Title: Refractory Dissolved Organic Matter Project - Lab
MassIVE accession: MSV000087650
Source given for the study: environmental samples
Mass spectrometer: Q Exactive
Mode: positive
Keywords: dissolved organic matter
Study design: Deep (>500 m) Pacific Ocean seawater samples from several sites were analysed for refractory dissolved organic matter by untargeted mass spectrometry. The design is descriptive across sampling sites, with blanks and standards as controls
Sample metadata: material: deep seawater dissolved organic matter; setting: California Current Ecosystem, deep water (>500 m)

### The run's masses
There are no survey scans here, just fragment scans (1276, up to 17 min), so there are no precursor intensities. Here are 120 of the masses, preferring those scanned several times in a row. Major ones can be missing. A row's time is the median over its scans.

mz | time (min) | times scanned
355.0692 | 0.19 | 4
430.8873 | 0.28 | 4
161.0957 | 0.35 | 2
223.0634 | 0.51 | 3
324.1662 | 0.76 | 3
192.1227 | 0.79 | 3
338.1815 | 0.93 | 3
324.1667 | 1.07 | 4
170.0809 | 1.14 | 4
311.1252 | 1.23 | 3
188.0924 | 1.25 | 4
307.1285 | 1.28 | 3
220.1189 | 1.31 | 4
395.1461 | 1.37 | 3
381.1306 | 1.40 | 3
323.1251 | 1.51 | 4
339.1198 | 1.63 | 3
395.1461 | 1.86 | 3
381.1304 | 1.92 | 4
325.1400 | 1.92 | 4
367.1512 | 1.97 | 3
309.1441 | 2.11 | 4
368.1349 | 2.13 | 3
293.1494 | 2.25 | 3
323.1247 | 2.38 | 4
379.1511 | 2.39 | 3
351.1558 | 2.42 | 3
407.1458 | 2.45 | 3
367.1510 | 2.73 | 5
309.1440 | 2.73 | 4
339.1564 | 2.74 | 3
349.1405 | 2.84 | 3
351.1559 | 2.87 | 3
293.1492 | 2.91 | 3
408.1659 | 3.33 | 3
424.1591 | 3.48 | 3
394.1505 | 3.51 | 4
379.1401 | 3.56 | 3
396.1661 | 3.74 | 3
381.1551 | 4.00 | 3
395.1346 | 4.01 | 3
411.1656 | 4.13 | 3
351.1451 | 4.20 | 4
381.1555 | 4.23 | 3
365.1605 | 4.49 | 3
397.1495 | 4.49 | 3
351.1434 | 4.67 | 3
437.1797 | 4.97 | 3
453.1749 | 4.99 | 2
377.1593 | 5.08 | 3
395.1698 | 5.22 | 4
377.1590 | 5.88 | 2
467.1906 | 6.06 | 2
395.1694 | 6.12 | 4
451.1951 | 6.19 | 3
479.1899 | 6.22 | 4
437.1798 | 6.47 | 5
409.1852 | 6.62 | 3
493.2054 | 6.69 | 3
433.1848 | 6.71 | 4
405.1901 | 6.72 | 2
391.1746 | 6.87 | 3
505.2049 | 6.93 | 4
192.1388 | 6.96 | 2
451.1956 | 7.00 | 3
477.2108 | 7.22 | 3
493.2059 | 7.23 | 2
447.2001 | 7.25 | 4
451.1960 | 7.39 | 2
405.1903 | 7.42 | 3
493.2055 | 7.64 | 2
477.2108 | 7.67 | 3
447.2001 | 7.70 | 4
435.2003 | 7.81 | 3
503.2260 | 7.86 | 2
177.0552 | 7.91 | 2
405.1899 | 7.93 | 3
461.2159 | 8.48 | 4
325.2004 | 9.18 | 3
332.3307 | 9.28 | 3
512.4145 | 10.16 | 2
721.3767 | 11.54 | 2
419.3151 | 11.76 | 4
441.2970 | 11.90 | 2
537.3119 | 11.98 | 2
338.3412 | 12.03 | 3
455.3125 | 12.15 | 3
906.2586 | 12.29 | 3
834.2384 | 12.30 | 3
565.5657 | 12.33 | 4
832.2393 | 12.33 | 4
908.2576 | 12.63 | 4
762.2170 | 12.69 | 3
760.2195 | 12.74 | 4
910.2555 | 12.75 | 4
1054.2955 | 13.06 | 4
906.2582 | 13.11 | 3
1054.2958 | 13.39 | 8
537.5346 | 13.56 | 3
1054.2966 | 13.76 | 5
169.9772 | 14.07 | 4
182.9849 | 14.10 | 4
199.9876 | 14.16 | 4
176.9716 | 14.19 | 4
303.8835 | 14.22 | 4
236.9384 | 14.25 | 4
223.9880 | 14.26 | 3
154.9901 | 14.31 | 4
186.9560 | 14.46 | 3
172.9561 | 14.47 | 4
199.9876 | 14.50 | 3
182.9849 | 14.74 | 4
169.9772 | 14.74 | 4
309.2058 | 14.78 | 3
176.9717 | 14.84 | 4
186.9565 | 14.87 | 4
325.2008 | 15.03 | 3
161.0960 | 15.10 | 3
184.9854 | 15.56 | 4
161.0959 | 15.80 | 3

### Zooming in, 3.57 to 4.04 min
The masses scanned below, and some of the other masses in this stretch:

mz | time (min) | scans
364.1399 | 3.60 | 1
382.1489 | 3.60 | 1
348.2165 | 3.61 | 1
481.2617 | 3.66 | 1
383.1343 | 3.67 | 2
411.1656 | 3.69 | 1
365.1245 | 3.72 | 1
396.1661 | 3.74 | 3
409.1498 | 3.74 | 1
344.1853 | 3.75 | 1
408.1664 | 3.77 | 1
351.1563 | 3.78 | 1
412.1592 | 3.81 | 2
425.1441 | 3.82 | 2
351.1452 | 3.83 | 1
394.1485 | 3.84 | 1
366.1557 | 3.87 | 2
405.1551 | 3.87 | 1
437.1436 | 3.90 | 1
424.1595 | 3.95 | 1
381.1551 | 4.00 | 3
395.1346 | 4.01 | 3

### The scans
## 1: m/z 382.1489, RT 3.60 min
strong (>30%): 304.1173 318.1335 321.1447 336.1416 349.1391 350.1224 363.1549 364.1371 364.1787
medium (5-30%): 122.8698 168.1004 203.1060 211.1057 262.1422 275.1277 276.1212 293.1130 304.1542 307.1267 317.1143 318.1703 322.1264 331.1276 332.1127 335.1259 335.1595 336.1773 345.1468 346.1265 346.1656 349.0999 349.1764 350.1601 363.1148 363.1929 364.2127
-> Ion formula probably C18H24NO8+. Another ion of the same compound would help confirm this.

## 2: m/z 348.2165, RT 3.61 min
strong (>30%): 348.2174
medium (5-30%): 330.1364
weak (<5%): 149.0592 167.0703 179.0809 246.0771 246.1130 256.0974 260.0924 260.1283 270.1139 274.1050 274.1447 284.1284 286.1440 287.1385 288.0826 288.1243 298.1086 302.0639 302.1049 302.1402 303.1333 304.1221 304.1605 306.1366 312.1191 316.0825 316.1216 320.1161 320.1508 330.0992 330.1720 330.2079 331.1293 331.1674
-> Ion formula probably C20H30NO4+.

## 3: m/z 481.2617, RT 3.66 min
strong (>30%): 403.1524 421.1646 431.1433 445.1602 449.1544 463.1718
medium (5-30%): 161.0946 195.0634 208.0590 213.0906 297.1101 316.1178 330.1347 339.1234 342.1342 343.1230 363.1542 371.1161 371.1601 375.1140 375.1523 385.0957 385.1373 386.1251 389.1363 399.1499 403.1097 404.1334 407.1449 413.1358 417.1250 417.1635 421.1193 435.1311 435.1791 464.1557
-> Ion formula probably C20H42NaO11+. Another ion of the same compound would help confirm this.

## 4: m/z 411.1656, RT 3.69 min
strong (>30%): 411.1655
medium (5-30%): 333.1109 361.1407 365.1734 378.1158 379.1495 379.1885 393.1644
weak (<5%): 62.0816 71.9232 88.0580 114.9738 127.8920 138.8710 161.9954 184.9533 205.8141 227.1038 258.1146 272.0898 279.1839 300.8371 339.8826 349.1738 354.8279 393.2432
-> Ion formula probably C21H23N4O5+.

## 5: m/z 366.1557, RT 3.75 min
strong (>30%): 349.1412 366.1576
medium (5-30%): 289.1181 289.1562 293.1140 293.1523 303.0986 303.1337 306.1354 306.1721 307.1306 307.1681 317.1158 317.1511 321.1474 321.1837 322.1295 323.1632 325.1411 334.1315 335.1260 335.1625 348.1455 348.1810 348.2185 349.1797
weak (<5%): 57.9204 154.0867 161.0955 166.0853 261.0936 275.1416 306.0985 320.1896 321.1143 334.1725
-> Likely calcium adduct ion: CaC15H29NO5Na+.

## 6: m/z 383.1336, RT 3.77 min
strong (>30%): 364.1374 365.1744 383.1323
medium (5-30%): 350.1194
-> Ion formula probably C18H23O9+. Another ion of the same compound would help confirm this.

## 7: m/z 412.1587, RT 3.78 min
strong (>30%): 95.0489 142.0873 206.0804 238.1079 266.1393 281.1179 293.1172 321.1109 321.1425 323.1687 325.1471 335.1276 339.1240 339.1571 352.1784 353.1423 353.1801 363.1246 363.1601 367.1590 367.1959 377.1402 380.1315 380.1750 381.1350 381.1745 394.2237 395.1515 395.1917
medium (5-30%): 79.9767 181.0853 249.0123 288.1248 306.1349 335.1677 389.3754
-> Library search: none. No formula scored well. Neutral losses: CH4O to 380.1315. Small ions: 95.0489 C6H7O+.

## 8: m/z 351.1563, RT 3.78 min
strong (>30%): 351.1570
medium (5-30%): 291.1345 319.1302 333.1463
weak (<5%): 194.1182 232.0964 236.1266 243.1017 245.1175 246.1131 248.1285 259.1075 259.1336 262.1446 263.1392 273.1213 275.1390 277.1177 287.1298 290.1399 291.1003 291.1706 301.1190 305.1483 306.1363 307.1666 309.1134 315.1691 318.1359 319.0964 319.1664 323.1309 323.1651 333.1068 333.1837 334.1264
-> Likely metal adduct ion.

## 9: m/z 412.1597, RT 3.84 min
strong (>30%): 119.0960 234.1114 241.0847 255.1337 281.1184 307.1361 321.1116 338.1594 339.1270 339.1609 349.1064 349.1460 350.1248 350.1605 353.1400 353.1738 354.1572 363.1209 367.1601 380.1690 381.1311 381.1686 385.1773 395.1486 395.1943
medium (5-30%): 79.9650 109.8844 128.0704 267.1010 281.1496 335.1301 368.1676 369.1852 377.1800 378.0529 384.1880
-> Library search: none. No formula scored well. Neutral losses: C2H2O3 to 338.1594. Small ions: 128.0704 C6H10NO2+.

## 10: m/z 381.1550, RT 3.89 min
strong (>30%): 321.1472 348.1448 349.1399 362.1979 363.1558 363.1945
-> Ion formula probably C19H25O8+. A better scan would help confirm this.

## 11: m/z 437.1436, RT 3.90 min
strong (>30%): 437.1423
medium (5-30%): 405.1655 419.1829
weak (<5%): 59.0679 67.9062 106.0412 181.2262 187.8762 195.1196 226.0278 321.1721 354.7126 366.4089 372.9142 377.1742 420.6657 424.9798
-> Ion formula probably C21H25O10+. A better scan would help confirm this.

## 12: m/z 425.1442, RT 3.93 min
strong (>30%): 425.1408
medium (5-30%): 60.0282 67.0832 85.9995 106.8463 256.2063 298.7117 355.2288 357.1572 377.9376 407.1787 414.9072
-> Ion formula probably C20H25O10+. A better scan would help confirm this.

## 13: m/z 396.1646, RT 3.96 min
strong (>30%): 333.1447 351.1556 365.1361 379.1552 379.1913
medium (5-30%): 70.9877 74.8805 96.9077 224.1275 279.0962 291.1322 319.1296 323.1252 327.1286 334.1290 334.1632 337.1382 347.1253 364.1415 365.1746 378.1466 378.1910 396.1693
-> Ion formula probably C19H26NO8+. Another ion of the same compound would help confirm this.

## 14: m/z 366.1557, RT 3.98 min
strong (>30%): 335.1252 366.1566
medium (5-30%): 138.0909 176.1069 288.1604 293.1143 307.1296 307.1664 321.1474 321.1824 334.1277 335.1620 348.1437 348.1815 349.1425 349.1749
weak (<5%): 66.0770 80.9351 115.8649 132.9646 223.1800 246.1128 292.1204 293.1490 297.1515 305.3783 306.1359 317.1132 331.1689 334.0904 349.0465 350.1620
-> Likely calcium adduct ion: CaC15H29NO5Na+.

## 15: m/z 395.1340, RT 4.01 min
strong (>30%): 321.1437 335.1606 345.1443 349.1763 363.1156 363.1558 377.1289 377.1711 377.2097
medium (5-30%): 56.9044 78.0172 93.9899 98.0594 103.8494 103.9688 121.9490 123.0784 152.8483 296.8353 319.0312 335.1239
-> Ion formula probably C19H23O9+. A better scan would help confirm this.

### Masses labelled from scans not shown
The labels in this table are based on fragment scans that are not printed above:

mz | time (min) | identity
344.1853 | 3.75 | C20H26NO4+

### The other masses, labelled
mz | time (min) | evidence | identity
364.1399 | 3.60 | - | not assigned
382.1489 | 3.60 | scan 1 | tentatively C18H24NO8+
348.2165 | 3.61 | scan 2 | tentatively C20H30NO4+
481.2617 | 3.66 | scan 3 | tentatively C20H42NaO11+
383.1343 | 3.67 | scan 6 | tentatively C18H23O9+
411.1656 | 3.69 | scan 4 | tentatively C21H23N4O5+
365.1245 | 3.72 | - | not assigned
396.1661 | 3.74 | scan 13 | tentatively C19H26NO8+
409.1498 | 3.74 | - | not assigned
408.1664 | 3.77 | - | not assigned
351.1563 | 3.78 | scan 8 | probably a metal adduct ion
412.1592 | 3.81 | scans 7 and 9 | not assigned
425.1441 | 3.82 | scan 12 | tentatively C20H25O10+
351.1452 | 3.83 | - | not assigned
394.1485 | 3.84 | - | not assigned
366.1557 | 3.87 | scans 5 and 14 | probably a calcium adduct ion
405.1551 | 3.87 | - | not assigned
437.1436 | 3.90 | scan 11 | tentatively C21H25O10+
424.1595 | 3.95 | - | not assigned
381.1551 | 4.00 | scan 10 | tentatively C19H25O8+
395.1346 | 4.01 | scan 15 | tentatively C19H23O9+